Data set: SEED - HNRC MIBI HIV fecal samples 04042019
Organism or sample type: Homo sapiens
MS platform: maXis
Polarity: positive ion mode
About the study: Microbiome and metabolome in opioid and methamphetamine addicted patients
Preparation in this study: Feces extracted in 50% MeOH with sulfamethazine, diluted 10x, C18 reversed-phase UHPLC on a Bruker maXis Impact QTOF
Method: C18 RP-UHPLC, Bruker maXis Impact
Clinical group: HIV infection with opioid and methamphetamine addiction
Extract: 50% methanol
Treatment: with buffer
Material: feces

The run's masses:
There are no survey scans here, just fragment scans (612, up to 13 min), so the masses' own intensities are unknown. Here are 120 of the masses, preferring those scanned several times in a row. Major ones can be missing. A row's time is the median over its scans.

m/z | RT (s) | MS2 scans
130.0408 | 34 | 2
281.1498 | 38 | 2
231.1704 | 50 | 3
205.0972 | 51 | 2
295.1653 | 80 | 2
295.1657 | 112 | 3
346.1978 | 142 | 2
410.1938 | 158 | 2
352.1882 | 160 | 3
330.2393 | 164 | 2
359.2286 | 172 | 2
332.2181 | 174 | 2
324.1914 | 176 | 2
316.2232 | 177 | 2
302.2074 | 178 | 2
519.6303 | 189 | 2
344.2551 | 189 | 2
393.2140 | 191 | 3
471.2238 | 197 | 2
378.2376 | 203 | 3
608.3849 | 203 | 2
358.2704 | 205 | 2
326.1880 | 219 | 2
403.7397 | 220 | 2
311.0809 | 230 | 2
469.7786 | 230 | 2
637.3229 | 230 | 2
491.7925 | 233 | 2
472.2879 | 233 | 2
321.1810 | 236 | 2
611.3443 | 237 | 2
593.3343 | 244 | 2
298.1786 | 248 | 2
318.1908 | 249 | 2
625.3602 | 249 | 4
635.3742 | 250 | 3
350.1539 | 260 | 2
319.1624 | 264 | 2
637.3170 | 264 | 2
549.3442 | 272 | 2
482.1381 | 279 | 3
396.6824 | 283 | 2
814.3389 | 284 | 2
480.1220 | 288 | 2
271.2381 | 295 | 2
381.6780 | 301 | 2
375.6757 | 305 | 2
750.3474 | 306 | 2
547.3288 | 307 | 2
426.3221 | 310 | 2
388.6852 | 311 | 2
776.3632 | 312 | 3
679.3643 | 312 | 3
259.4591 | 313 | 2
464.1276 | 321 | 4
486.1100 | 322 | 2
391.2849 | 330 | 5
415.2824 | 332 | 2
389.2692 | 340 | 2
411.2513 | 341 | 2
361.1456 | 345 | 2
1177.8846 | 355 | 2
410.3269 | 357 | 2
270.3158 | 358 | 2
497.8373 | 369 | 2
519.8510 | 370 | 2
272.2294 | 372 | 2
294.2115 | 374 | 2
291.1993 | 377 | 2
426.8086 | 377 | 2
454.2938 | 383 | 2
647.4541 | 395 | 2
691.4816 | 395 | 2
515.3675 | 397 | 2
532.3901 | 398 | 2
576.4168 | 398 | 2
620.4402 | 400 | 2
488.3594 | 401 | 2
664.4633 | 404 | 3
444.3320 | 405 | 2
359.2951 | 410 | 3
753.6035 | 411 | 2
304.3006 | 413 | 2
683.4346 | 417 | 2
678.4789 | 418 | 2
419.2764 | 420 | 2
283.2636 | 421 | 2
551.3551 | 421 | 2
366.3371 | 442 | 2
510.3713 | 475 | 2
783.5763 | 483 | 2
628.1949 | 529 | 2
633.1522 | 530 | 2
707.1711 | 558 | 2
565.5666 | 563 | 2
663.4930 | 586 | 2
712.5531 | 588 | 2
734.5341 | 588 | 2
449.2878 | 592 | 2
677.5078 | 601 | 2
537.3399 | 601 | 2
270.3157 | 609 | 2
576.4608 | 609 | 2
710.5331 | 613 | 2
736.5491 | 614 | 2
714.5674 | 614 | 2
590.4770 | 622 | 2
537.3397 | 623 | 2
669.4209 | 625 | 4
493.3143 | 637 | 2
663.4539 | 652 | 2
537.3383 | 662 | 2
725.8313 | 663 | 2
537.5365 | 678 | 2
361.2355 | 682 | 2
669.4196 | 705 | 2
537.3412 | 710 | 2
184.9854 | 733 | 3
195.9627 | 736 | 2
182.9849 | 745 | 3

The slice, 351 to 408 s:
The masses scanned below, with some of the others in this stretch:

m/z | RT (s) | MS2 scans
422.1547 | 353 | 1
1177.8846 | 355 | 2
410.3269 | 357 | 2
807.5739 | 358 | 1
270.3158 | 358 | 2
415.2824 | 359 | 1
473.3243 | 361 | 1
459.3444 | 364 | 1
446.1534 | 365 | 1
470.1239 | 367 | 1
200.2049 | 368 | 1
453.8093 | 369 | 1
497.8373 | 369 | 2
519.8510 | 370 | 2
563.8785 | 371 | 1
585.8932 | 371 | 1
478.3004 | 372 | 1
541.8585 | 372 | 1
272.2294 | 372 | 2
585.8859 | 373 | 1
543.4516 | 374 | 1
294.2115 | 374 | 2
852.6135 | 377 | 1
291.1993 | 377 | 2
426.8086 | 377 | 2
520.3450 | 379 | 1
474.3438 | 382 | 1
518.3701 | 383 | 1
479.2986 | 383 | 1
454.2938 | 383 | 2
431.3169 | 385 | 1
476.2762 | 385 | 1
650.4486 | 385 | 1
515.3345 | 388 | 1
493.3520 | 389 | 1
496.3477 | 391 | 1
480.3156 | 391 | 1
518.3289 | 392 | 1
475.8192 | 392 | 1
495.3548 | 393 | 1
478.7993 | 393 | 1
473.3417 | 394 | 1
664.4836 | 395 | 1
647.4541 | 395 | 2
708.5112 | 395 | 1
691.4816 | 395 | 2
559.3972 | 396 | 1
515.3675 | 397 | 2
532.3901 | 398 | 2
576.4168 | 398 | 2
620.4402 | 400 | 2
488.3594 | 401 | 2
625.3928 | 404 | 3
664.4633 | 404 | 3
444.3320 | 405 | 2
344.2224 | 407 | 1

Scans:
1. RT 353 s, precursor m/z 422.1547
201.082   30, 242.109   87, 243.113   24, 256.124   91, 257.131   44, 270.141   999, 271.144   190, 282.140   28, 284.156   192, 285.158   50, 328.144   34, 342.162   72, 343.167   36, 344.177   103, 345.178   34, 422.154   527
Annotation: Composition C20H25FN3O4S+; not identified further.

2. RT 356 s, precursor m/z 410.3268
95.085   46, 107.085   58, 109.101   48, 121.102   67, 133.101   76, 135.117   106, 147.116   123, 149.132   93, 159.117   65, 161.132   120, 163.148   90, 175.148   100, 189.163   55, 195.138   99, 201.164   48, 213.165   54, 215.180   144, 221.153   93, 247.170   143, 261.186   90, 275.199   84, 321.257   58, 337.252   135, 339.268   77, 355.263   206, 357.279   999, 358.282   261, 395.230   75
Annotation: Likely ChenoDeoxyCholic acid, CC(CCC(=O)O)C1CCC2C3C(O)CC4CC(O)CCC4(C)C3CCC12C or a close isomer (C24H40O4, [M+NH4]+). Class: Steroids and steroid derivatives.
Assigned peaks:
  m/z 95.085 C7H11+
  m/z 107.085 C8H11+
  m/z 109.101 C8H13+
  m/z 121.102 C9H13+
  m/z 133.101 C10H13+
  m/z 135.117 C10H15+
  m/z 147.116 C11H15+
  m/z 149.132 C11H17+
  m/z 159.117 C12H15+
  m/z 161.132 C12H17+
  m/z 163.148 C12H19+
  m/z 175.148 C13H19+
  m/z 189.163 C14H21+
  m/z 195.138 C12H19O2+
  m/z 201.164 C15H21+
  m/z 215.180 C16H23+
  m/z 221.153 C14H21O2+
  m/z 321.257 C24H33+
  m/z 339.268 C24H35O+
  m/z 357.279 C24H37O2+ loss of 2 H2O + NH3

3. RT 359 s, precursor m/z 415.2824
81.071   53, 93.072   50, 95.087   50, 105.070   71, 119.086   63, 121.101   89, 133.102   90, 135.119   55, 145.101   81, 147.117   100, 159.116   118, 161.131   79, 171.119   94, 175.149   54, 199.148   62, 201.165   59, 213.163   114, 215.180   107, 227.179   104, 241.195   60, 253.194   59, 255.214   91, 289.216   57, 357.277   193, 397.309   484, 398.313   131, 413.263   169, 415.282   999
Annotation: Comes out with scan 2, and the two masses fit one molecule, C24H40O4, as [M+NH4]+ there and [M+Na]+ here. That would make the ion C24H40NaO4+.

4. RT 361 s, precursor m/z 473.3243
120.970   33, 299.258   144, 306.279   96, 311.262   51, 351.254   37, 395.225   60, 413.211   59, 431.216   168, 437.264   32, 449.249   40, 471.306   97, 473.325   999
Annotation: Best ion formula, uncertain: C27H46NaO5+. This scan alone may not settle the call.

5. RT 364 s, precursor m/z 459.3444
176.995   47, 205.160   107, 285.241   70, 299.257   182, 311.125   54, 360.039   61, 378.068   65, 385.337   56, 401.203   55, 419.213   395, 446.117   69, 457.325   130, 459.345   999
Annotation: Best ion formula, uncertain: C27H48NaO4+. Another ion of the same compound would help confirm this.

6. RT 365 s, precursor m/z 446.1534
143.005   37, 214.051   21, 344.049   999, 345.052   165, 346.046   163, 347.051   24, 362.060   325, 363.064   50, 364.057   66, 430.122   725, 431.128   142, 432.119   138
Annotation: C24H26ClFNO4+; most likely C24H25ClFNO4 as [M+H]+. No structure assigned.
Ranked candidates for C24H25ClFNO4 [M+H]+:
  39% CCC(C(C)C)n1cc(C(=O)O)c(=O)c2cc(Cc3cccc(Cl)c3F)c(OC)cc21
  61% other
Assigned peaks:
  m/z 344.049 C18H12ClFNO3+
  m/z 362.060 C18H14ClFNO4+ loss of C6H12
  m/z 430.122 C23H22ClFNO4+ loss of CH4

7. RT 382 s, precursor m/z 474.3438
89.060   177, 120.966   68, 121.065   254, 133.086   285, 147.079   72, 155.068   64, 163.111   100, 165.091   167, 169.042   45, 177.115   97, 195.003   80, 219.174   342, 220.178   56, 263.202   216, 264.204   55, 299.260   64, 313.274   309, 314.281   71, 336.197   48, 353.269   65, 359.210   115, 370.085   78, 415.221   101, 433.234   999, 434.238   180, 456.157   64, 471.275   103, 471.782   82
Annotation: C25H48NO7+; most likely C25H44O7 as [M+NH4]+. No structure assigned.

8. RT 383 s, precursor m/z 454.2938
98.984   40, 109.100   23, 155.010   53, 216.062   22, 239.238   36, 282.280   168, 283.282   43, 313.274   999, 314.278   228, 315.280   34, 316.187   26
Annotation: LPE 16:0, C21H44NO7P, [M+H]+; lysophosphatidylethanolamine by its class-specific fragments.
Assigned peaks:
  m/z 155.010 C3H8O5P+
  m/z 313.274 C19H37O3+

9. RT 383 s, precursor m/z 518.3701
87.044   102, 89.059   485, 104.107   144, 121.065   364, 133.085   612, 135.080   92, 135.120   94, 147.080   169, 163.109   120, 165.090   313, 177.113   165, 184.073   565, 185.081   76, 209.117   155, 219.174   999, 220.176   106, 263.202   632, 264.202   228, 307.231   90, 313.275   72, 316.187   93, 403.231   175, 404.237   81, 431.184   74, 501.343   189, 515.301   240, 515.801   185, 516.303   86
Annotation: Neutral losses: NH3 to 501.343. Small ions: 147.080 C10H11O+, 135.080 C9H11O+, 133.085 C6H13O3+, 121.065 C8H9O+, 104.107 C5H14NO+, 89.059 C4H9O2+, 87.044 C4H7O2+. Commonly read as 133.085 (polyethylene glycol unit), 89.059 (polyethylene glycol unit), though other structures fit.

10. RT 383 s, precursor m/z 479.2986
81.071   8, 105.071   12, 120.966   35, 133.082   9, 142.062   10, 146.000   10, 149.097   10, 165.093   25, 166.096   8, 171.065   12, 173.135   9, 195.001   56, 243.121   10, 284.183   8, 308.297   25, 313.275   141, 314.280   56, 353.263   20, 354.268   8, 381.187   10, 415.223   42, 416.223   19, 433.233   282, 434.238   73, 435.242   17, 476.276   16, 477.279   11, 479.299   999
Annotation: Comes out with scan 7, and the two masses fit one molecule, C25H44O7, as [M+NH4]+ there and [M+Na]+ here. That would make the ion C25H44NaO7+.

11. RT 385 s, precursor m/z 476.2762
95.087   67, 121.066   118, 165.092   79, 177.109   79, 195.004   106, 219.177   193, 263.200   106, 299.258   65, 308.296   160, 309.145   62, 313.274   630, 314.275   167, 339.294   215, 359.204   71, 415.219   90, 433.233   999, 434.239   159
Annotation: Appears at about the same time as scan 8, and together they fit one molecule, C21H44NO7P, as [M+H]+ there and [M+Na]+ here. That would make the ion C21H44NNaO7P+.
Assigned peaks:
  m/z 195.004 C3H9NaO6P+
  m/z 299.258 C18H35O3+
  m/z 309.145 C11H27NaO6P+
  m/z 313.274 C19H37O3+
  m/z 433.233 C19H39NaO7P+ loss of C2H5N

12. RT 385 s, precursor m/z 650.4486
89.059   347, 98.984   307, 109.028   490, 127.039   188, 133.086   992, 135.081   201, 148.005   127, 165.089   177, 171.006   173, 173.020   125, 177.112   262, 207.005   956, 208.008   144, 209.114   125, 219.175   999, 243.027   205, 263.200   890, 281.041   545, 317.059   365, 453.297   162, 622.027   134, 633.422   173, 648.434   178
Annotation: C33H64NO11+; most likely C33H60O11 as [M+NH4]+. No structure assigned.

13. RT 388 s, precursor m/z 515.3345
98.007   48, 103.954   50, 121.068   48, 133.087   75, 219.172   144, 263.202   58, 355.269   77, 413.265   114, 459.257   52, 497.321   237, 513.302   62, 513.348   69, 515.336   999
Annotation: Best ion formula, uncertain: C29H48NaO6+.

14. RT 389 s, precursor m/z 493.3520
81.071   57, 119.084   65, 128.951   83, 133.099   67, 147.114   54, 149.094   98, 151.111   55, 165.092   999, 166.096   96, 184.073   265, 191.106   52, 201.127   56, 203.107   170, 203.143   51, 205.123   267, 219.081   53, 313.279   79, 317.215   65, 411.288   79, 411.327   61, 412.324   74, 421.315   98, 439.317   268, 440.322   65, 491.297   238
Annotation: Best ion formula, uncertain: C29H49O6+.
Assigned peaks:
  m/z 151.111 C10H15O+
  m/z 165.092 C10H13O2+
  m/z 191.106 C12H15O2+
  m/z 201.127 C14H17O+
  m/z 203.107 C13H15O2+
  m/z 203.143 C14H19O+
  m/z 205.123 C13H17O2+
  m/z 219.081 C16H11O+
  m/z 411.288 C27H39O3+
  m/z 411.327 C28H43O2+

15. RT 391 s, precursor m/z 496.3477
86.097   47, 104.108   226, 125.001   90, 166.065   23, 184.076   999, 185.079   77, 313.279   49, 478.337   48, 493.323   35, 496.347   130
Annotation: Candidate ion formulas, none certain: C24H50NO9+, score 0.85. If C24H50NO9+: fragment formulas: 478.337 C24H48NO8+, 184.076 C12H10NO+, 86.097 C5H12N+.

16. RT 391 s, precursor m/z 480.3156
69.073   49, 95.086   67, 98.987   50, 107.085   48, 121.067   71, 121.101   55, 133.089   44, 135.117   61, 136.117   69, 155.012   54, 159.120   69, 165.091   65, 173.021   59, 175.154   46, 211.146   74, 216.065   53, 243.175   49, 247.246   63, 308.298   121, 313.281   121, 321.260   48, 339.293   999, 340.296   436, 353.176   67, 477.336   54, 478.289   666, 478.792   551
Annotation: Small ions: 165.091 C10H13O2+, 135.117 C10H15+, 121.101 C9H13+.

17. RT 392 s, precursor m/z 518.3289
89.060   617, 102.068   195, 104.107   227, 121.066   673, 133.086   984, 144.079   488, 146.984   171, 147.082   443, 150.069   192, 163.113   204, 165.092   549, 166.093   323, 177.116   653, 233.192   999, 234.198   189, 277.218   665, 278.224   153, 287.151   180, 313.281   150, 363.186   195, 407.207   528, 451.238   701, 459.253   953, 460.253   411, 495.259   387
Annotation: Small ions: 133.086 C6H13O3+, 104.107 C5H14NO+. Commonly read as 133.086 (polyethylene glycol unit), 104.107 (choline), though other structures fit.

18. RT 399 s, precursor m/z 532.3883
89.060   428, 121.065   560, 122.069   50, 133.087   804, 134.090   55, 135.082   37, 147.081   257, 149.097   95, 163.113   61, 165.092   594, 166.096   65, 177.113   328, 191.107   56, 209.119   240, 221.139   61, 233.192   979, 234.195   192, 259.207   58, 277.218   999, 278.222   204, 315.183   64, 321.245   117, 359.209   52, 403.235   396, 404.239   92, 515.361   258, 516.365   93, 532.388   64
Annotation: Neutral losses: NH3 to 515.361. Small ions: 89.060 C4H9O2+. Commonly read as 89.060 (polyethylene glycol unit), though other structures fit.

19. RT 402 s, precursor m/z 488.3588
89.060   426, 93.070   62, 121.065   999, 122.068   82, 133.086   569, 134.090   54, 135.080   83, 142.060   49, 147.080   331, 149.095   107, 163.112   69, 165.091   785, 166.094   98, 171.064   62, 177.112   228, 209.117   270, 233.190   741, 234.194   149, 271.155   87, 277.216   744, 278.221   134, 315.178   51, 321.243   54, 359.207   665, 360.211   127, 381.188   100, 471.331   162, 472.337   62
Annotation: [M+NH4]+ of C26H46O7; best candidate, uncertain: CC(C)(C)CC(C)(C)c1ccc(OCCOCCOCCOCCOCCOCCO)cc1. Class: Benzene and substituted derivatives.
Ranked candidates for C26H46O7 [M+NH4]+:
  50% CC(C)(C)CC(C)(C)c1ccc(OCCOCCOCCOCCOCCOCCO)cc1
  50% other
Assigned peaks:
  m/z 93.070 C7H9+
  m/z 121.065 C8H9O+
  m/z 135.080 C9H11O+
  m/z 147.080 C10H11O+
  m/z 163.112 C11H15O+
  m/z 165.091 C10H13O2+
  m/z 209.117 C12H17O3+
  m/z 233.190 C16H25O+
  m/z 271.155 C14H23O5+
  m/z 359.207 C18H31O7+
  m/z 471.331 C26H47O7+ loss of NH3

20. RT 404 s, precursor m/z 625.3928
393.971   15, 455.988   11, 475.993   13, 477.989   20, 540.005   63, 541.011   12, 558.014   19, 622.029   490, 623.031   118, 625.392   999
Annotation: Composition C32H58NaO10+; not identified further. Another ion of the same compound would help confirm this.

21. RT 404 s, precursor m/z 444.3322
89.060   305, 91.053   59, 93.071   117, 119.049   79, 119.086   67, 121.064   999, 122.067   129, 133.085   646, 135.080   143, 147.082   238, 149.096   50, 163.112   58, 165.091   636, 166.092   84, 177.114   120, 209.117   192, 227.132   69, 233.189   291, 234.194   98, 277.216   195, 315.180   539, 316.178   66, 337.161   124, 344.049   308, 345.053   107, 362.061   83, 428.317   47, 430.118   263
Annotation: [M+NH4]+ of C24H42O6; best candidate, uncertain: CC(C)(C)CC(C)(C)c1ccc(OCCOCCOCCOCCOCCO)cc1.
Ranked candidates for C24H42O6 [M+NH4]+:
  62% CC(C)(C)CC(C)(C)c1ccc(OCCOCCOCCOCCOCCO)cc1
  38% other
Assigned peaks:
  m/z 91.053 C7H7+
  m/z 93.071 C7H9+
  m/z 119.049 C8H7O+
  m/z 119.086 C9H11+
  m/z 121.064 C8H9O+
  m/z 135.080 C9H11O+
  m/z 149.096 C10H13O+
  m/z 163.112 C11H15O+
  m/z 165.091 C10H13O2+
  m/z 209.117 C12H17O3+
  m/z 233.189 C16H25O+
  m/z 315.180 C16H27O6+

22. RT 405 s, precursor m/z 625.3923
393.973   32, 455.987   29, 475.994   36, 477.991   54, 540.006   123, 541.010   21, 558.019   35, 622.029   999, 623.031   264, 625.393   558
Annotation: Composition C32H58NaO10+; not identified further. Another ion of the same compound would help confirm this. Much of the strong signal is not assigned to this ion.

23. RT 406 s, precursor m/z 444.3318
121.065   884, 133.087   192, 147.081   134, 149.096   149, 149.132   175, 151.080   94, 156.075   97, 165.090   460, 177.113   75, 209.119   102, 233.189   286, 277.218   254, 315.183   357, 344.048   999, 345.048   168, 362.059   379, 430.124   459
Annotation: Composition C24H46NO6+; not identified further.

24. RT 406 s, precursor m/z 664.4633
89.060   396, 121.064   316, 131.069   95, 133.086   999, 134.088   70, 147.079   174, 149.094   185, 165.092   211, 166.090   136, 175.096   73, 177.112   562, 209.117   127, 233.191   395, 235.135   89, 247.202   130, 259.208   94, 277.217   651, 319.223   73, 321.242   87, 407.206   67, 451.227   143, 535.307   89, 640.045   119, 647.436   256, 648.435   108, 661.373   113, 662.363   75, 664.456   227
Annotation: [M+NH4]+ of C34H62O11; a weak lead is Oxtoxynol-10, CC(C)(C)CC(C)(C)c1ccc(OCCOCCOCCOCCOCCOCCOCCOCCOCCOCCO)cc1 or something close to it.
Ranked candidates for C34H62O11 [M+NH4]+:
  39% Oxtoxynol-10, CC(C)(C)CC(C)(C)c1ccc(OCCOCCOCCOCCOCCOCCOCCOCCOCCOCCO)cc1
  6% CCCCCCCCc1ccc(OCCOCCOCCOCCOCCOCCOCCOCCOCCOCCO)cc1
  4% CCCCCC(C)(C)c1ccc(OCCOCCOCCOCCOCCOCCOCCOCCOCCOCCO)cc1
  51% other
Assigned peaks:
  m/z 89.060 C4H9O2+
  m/z 121.064 C8H9O+
  m/z 131.069 C6H11O3+
  m/z 133.086 C6H13O3+
  m/z 175.096 C8H15O4+
  m/z 177.112 C8H17O4+
  m/z 209.117 C12H17O3+
  m/z 233.191 C16H25O+
  m/z 277.217 C18H29O2+
  m/z 321.242 C20H33O3+
  m/z 647.436 C34H63O11+ loss of NH3
  m/z 664.456 C34H66NO11+ precursor

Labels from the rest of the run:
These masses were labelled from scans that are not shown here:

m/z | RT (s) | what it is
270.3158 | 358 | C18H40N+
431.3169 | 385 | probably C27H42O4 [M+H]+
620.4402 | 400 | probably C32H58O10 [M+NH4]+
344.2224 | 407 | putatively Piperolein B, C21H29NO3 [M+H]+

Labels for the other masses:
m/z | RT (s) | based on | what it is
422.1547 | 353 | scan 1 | probably C20H25FN3O4S+
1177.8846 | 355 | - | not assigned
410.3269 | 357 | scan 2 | likely ChenoDeoxyCholic acid or an isomer, C24H40O4 [M+NH4]+
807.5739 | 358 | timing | probably [2M+Na]+ of the molecule that gives 410.3269 (likely ChenoDeoxyCholic acid or an isomer)
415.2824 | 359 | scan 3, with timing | probably [M+Na]+ of the molecule that gives 410.3269 (likely ChenoDeoxyCholic acid or an isomer)
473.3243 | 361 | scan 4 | tentatively C27H46NaO5+
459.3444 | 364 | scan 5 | tentatively C27H48NaO4+
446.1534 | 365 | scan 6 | probably C24H25ClFNO4 [M+H]+
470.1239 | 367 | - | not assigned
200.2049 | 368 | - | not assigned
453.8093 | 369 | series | probably an ethoxylated polymer, one of a series 44.026 Da apart in neutral mass
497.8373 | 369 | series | probably an ethoxylated polymer, one of a series 44.026 Da apart in neutral mass
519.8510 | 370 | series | probably an ethoxylated polymer, one of a series 44.026 Da apart in neutral mass
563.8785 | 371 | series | probably an ethoxylated polymer, one of a series 44.026 Da apart in neutral mass
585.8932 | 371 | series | probably an ethoxylated polymer, one of a series 44.026 Da apart in neutral mass
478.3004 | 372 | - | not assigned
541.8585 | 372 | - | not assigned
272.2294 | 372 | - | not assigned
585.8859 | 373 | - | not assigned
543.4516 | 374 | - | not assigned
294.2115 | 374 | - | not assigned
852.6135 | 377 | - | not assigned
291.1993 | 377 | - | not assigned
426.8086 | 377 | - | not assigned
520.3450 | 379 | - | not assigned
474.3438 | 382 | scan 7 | probably C25H44O7 [M+NH4]+
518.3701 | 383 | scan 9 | not assigned
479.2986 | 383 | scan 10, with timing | probably [M+Na]+ of the molecule that gives 474.3438 (C25H44O7)
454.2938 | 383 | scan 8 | LPE 16:0, C21H44NO7P [M+H]+
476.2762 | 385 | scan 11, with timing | probably [M+Na]+ of the molecule that gives 454.2938 (LPE 16:0)
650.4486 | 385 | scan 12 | probably C33H60O11 [M+NH4]+
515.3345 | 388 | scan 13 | tentatively C29H48NaO6+
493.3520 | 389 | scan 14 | tentatively C29H49O6+
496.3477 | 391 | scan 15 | not assigned
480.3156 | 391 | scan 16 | not assigned
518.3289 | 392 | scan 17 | not assigned
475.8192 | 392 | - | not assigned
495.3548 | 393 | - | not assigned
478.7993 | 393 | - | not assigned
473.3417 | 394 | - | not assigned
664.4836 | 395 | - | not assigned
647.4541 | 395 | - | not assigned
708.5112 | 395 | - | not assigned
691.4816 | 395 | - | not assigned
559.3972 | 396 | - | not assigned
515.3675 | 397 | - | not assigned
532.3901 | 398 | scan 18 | not assigned
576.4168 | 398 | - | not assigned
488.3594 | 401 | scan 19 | tentatively CC(C)(C)CC(C)(C)c1ccc(OCCOCCOCCOCCOCCOCCO)cc1, C26H46O7 [M+NH4]+, usually a lab contaminant
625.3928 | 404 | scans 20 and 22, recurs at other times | probably C32H58NaO10+ (perhaps background, or a peak's tail)
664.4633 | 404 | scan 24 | tentatively Oxtoxynol-10 or an isomer, C34H62O11 [M+NH4]+, usually a lab contaminant
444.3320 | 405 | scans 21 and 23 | tentatively CC(C)(C)CC(C)(C)c1ccc(OCCOCCOCCOCCOCCO)cc1, C24H42O6 [M+NH4]+, usually a lab contaminant

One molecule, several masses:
- At 357 s, 3 masses probably come from one molecule, likely ChenoDeoxyCholic acid or an isomer (C24H40O4): 410.3269 [M+NH4]+, 415.2824 [M+Na]+ and 807.5739 [2M+Na]+.
- At 382 s, 2 masses probably come from one molecule, C25H44O7: 474.3438 [M+NH4]+ and 479.2986 [M+Na]+.
- At 383 s, 2 masses probably come from one molecule, LPE 16:0 (C21H44NO7P): 454.2938 [M+H]+ and 476.2762 [M+Na]+.